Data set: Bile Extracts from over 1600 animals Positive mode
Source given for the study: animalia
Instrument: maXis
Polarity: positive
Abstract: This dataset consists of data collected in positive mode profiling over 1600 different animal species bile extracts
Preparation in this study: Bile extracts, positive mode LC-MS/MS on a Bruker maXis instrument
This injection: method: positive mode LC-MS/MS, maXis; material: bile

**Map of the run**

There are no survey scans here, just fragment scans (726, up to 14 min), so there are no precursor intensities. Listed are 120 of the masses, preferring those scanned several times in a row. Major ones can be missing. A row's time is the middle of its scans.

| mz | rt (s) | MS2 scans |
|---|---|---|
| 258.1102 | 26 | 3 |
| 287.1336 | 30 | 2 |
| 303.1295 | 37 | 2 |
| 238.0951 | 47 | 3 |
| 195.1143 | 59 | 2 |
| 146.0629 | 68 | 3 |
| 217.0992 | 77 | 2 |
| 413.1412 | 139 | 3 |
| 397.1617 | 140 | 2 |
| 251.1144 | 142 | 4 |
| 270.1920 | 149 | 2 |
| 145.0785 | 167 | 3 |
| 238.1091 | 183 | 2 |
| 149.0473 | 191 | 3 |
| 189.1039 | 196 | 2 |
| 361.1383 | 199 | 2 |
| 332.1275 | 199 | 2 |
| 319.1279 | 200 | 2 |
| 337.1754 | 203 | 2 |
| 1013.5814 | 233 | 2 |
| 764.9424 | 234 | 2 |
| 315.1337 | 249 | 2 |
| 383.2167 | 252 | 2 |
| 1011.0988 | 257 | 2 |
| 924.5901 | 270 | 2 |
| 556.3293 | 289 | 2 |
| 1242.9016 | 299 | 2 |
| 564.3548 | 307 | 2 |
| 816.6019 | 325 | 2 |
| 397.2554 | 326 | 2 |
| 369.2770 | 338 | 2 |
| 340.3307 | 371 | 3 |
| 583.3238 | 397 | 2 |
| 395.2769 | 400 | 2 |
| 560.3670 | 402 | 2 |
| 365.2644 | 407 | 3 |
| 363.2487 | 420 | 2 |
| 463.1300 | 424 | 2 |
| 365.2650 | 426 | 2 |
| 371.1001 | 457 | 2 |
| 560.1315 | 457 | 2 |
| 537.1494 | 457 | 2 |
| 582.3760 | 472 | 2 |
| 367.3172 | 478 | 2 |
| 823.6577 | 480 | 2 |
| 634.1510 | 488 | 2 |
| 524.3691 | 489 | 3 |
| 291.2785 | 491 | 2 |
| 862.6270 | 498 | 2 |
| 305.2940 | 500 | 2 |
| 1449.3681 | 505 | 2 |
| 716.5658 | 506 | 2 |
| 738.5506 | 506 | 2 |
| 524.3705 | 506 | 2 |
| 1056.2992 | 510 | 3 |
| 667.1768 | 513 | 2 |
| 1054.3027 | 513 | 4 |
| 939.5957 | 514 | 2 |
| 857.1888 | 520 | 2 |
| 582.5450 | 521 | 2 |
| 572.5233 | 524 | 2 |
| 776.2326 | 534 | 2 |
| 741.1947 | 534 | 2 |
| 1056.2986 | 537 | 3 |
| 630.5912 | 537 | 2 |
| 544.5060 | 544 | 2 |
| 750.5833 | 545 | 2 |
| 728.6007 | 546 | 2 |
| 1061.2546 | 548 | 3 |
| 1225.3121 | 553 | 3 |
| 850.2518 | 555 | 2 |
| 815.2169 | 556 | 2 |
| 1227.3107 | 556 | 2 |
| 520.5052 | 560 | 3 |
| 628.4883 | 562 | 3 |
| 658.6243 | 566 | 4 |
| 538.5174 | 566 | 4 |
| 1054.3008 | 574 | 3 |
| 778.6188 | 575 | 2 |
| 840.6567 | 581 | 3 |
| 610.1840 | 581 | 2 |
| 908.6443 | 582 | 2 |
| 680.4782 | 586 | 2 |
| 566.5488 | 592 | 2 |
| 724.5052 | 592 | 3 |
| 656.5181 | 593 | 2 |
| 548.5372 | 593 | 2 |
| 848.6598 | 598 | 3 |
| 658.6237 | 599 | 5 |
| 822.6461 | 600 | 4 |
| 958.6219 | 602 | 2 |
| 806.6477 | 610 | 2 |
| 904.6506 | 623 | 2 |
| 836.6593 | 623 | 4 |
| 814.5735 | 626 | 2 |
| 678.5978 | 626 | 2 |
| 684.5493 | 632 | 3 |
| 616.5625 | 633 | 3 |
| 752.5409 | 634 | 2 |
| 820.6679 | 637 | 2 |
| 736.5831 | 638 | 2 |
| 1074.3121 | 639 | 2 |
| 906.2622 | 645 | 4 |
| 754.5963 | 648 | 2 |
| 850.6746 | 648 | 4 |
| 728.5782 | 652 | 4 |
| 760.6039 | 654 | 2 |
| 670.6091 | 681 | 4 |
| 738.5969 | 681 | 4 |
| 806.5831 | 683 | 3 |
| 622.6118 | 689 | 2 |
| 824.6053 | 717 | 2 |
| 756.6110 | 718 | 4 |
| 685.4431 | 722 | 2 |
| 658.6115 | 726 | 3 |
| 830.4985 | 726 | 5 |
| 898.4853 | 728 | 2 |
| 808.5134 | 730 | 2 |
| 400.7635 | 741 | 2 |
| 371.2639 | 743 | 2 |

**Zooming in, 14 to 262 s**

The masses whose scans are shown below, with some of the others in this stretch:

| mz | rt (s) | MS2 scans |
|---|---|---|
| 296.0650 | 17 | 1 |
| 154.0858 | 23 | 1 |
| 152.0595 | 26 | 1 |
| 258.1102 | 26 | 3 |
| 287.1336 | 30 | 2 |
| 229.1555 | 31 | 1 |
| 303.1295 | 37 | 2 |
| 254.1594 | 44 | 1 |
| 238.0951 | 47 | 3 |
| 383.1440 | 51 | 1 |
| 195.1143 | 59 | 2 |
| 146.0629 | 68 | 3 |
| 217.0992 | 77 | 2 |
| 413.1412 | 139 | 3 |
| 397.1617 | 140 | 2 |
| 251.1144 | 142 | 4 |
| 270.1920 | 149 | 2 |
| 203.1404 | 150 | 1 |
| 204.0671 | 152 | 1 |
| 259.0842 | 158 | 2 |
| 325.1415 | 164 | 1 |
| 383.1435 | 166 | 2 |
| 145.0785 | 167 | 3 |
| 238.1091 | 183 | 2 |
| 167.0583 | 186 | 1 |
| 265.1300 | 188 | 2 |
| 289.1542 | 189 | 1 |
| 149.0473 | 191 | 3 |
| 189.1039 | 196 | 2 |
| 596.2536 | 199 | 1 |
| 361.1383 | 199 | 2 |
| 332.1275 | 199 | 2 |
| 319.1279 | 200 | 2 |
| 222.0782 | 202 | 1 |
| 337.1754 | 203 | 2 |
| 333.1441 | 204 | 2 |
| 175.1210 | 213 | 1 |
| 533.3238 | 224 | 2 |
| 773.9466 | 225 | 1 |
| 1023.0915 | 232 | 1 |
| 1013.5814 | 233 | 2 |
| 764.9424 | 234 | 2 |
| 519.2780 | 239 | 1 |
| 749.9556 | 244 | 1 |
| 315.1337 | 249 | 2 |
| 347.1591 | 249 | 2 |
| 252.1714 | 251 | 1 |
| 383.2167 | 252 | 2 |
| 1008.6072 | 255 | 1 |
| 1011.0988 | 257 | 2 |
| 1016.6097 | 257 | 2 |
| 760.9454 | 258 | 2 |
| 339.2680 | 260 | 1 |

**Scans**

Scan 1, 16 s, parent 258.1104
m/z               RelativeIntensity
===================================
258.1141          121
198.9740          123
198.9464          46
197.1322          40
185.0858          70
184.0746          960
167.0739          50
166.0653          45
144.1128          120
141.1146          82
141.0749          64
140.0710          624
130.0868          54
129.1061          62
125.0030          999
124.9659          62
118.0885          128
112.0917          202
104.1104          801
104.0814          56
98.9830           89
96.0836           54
Tentative composition C8H21NO6P+.
Peak formulas, by exact mass: 130.0868: C6H12NO2+ | 140.0710: C7H10NO2+ | 184.0746: C5H15NO4P+

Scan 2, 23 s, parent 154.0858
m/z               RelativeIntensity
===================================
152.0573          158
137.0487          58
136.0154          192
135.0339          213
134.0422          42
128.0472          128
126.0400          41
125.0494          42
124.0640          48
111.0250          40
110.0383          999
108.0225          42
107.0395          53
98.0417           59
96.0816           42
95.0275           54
Tentative composition C8H12NO2+. Much of the strong signal is not assigned to this ion.

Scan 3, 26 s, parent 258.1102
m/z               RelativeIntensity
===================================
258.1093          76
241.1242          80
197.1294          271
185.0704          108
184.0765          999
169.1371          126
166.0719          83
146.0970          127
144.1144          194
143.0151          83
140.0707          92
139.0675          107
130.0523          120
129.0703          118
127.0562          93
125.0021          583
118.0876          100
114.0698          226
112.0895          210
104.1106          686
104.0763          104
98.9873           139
Tentative composition C8H21NO6P+. Much of the strong signal is not assigned to this ion.

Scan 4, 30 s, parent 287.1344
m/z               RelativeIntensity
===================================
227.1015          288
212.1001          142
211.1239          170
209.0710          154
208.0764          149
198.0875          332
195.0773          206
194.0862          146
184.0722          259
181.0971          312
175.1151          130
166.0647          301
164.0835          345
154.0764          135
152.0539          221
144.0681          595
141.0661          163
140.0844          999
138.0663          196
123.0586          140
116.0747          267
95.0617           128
The ion at 144.0681 would be the monomer if this is a proton-bound dimer.

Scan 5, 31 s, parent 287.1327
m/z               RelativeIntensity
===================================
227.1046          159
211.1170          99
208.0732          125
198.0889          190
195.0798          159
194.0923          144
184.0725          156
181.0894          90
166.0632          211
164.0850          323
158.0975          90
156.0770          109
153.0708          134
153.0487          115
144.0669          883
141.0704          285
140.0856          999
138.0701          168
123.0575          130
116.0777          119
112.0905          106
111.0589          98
By mass alone: 158.0975 C11H12N+, 141.0704 C11H9+.

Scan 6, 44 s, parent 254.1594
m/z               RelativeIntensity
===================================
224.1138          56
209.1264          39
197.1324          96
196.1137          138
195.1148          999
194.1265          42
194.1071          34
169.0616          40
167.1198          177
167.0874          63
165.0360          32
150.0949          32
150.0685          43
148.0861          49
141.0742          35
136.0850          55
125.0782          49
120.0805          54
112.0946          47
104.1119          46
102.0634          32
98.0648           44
Tentative composition C11H20N5O2+. This scan alone may not settle the call. Much of the strong signal is not assigned to this ion.

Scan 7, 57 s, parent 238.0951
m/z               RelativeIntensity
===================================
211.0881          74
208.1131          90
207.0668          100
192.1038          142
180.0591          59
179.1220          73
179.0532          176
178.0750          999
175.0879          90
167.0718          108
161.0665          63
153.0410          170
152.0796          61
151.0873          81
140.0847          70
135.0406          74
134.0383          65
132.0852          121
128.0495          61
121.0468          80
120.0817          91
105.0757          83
Losses from the precursor: C2H4O2 to 178.0750. By mass alone: 128.0495 C9H6N+, 120.0817 C8H10N+.

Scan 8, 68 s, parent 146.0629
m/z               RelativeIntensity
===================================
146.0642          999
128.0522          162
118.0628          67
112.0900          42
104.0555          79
Likely formula C6H11NOS ([M+H]+, ion C6H12NOS+).

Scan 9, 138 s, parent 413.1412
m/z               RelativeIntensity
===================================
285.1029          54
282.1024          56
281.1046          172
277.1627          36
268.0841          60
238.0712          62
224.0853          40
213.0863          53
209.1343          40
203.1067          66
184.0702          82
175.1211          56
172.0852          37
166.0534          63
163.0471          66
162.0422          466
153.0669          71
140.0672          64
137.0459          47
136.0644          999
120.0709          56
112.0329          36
Tentative composition C15H21N6O8+.

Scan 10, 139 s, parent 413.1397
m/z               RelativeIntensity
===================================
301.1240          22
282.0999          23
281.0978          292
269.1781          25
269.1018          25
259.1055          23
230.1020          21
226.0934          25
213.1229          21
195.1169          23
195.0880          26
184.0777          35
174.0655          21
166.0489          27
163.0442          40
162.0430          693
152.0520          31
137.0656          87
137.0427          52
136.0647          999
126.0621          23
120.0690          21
[M+H]+ of C15H20N6O8, probably N6-Threonylcarbamoyladenosine, CC(O)C(NC(=O)Nc1ncnc2c1ncn2C1OC(CO)C(O)C1O)C(=O)O. Much of the strong signal is not assigned to this ion.

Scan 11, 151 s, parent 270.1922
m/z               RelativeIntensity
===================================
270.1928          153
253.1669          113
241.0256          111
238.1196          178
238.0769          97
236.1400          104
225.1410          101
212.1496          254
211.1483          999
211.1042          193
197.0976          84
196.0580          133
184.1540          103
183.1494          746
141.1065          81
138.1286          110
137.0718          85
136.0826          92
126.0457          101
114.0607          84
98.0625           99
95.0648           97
Tentative composition C12H24N5O2+.

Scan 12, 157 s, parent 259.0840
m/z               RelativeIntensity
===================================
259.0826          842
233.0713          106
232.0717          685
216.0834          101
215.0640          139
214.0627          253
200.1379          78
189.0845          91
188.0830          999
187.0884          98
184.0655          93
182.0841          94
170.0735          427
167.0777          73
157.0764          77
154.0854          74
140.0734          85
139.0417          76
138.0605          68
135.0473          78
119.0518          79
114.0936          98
Losses from the precursor: CH3NO to 214.0627. By mass alone: 157.0764 C10H9N2+.

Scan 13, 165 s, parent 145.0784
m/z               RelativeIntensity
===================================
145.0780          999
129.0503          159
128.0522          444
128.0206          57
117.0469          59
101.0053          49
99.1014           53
Losses from the precursor: NH3 to 128.0522, C2H4 to 117.0469.

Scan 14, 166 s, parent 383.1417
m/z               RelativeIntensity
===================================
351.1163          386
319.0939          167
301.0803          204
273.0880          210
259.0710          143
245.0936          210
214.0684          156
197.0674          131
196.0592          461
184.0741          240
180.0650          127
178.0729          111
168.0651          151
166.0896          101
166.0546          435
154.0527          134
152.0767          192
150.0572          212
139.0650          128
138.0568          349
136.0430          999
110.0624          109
Losses from the precursor: CH4O to 351.1163, C8H13NO5 to 180.0650.

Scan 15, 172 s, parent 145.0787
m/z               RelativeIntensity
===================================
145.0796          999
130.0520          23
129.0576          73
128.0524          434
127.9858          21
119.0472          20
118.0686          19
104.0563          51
Losses from the precursor: NH3 to 128.0524. Formula candidates: C6H13N2S+ 0.81. If right, neutral C6H12N2S, [M+H]+. If C6H13N2S+: assigned product ions: 128.0524 C6H10NS+, 118.0686 C5H12NS+.

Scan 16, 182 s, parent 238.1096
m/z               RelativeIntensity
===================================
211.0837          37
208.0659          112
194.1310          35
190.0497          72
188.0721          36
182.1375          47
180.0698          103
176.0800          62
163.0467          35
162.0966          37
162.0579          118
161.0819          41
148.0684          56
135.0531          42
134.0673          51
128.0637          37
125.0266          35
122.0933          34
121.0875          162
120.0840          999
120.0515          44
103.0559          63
Tentative composition C9H20NO4S+. Likely class: Carboxylic acids and derivatives.
Peak formulas, by exact mass: 120.0840: C5H14NS+ | 161.0819: C7H13O4+ | 162.0579: C6H12NO2S+ | 180.0698: C6H14NO3S+

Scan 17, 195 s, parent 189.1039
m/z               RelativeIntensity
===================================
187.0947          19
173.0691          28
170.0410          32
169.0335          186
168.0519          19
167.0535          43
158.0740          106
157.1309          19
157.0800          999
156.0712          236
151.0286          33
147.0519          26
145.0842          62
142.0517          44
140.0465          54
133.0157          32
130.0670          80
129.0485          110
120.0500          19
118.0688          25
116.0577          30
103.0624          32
Formula candidates: C8H17N2OS+ 0.09.

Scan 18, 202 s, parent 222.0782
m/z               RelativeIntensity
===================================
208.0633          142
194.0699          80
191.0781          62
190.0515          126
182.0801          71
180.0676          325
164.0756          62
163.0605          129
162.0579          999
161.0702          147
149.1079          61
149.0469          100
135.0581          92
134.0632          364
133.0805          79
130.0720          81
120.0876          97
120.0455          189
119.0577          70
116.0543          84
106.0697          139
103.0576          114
Losses from the precursor: C2H2O to 180.0676, C2H4O2 to 162.0579.

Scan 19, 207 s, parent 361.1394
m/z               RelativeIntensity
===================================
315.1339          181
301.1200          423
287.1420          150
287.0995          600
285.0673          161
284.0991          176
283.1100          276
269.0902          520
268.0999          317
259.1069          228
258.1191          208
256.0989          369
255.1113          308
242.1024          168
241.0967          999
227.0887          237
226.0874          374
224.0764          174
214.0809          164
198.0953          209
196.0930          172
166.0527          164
Likely formula C18H20N2O6 ([M+H]+, ion C18H21N2O6+).

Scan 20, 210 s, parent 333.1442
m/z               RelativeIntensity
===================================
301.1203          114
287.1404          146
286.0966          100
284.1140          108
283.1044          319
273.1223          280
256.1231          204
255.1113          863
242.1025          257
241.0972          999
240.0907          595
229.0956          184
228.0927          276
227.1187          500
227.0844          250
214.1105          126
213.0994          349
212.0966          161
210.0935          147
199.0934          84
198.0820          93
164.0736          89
Likely formula C17H20N2O5 ([M+H]+, ion C17H21N2O5+).
Peak formulas, by exact mass: 213.0994: C10H15NO4+• | 214.1105: C13H14N2O+• | 227.1187: C14H15N2O+ | 229.0956: C10H15NO5+• | 240.0907: C14H12N2O2+• | 241.0972: C14H13N2O2+ | 255.1113: C12H17NO5+• | 273.1223: C15H17N2O3+ | 284.1140: C16H16N2O3+• | 286.0966: C15H14N2O4+• | 287.1404: C16H19N2O3+ | 301.1203: C16H17N2O4+

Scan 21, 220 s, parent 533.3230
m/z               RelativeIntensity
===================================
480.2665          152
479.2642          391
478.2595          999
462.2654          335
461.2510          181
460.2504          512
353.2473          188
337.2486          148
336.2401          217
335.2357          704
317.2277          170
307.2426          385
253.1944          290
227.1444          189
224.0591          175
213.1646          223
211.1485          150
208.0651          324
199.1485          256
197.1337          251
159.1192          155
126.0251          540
Tentative composition C26H49N2O7S+. This scan alone may not settle the call.
Peak formulas, by exact mass: 126.0251: C5H6N2S+• | 197.1337: C15H17+ | 199.1485: C15H19+ | 208.0651: C7H14NO4S+ | 211.1485: C16H19+ | 213.1646: C16H21+ | 224.0591: C7H14NO5S+ | 227.1444: C16H19O+ | 253.1944: C19H25+ | 317.2277: C16H33N2O2S+ | 337.2486: C19H33N2O3+ | 460.2504: C23H40O7S+•

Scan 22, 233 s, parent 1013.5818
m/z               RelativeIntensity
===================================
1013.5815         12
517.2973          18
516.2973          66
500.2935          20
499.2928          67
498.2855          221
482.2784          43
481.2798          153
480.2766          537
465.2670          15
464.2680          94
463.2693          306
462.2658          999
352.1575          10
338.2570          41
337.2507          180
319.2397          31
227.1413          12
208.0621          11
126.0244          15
Tentative composition C52H89N2O13S2+. Another ion of the same compound would help confirm this.

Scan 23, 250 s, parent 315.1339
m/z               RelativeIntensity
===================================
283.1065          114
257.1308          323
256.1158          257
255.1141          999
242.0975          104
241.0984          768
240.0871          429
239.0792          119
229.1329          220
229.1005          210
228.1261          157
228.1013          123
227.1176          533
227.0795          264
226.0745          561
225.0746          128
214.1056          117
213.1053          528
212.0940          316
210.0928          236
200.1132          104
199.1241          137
Likely formula C17H18N2O4 ([M+H]+, ion C17H19N2O4+).
Peak formulas, by exact mass: 199.1241: C13H15N2+ | 210.0928: C14H12NO+ | 212.0940: C13H12N2O+• | 226.0745: C13H10N2O2+• | 227.1176: C14H15N2O+ | 228.1013: C14H14NO2+ | 228.1261: C14H16N2O+• | 229.1329: C14H17N2O+ | 241.0984: C14H13N2O2+ | 255.1141: C15H15N2O2+ | 283.1065: C16H15N2O3+

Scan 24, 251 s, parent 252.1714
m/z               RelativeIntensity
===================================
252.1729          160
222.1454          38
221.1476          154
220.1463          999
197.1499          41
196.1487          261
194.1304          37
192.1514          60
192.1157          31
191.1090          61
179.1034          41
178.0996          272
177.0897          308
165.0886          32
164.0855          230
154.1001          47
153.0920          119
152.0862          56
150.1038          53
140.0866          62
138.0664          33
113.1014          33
Losses from the precursor: CH4O to 220.1463. By mass alone: 153.0920 C9H13O2+.

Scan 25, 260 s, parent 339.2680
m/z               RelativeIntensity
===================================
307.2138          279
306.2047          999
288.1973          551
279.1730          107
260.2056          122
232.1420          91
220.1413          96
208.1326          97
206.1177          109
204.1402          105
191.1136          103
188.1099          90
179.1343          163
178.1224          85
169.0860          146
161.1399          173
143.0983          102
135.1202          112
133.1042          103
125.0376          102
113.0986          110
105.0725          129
Unknown.

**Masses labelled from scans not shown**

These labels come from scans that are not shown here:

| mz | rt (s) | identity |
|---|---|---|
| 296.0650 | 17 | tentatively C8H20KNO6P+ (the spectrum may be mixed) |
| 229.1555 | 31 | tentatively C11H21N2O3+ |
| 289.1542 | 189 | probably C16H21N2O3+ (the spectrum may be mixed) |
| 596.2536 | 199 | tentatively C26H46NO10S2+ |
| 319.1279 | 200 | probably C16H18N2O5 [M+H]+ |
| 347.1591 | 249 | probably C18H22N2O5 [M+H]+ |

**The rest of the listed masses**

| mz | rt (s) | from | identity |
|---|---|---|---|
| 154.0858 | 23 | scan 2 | tentatively C8H12NO2+ (the spectrum may be mixed) |
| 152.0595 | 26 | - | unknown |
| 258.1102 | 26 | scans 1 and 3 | tentatively C8H21NO6P+ |
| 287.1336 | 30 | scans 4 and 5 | unknown |
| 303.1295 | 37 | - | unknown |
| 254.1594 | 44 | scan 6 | tentatively C11H20N5O2+ (the spectrum may be mixed) |
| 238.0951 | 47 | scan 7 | unknown |
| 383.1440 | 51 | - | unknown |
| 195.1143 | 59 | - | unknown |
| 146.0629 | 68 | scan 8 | probably C6H11NOS [M+H]+ |
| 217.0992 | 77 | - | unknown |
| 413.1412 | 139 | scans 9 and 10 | likely N6-Threonylcarbamoyladenosine, C15H20N6O8 [M+H]+ (the spectrum may be mixed) |
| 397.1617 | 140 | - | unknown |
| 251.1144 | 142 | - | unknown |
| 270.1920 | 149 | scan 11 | tentatively C12H24N5O2+ |
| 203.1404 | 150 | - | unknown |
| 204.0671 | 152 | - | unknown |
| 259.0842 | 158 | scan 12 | unknown |
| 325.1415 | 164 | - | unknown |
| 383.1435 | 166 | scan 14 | unknown |
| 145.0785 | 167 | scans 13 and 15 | unknown |
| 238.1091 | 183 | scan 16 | tentatively C9H20NO4S+ |
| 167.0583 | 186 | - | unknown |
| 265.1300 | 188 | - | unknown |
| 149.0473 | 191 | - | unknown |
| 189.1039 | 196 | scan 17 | unknown |
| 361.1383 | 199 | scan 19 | probably C18H20N2O6 [M+H]+ |
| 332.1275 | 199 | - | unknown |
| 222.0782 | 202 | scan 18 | unknown |
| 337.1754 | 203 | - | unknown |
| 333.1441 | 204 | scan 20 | probably C17H20N2O5 [M+H]+ |
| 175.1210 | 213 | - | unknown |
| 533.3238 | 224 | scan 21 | tentatively C26H49N2O7S+ |
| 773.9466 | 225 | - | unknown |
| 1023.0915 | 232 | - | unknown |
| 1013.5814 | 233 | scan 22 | tentatively C52H89N2O13S2+ |
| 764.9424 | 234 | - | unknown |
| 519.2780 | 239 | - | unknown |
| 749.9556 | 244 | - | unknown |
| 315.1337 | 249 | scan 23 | probably C17H18N2O4 [M+H]+ |
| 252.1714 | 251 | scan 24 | unknown |
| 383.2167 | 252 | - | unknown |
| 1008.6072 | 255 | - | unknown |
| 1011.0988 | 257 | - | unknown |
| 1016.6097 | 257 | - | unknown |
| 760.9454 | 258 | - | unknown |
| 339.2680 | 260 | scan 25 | unknown |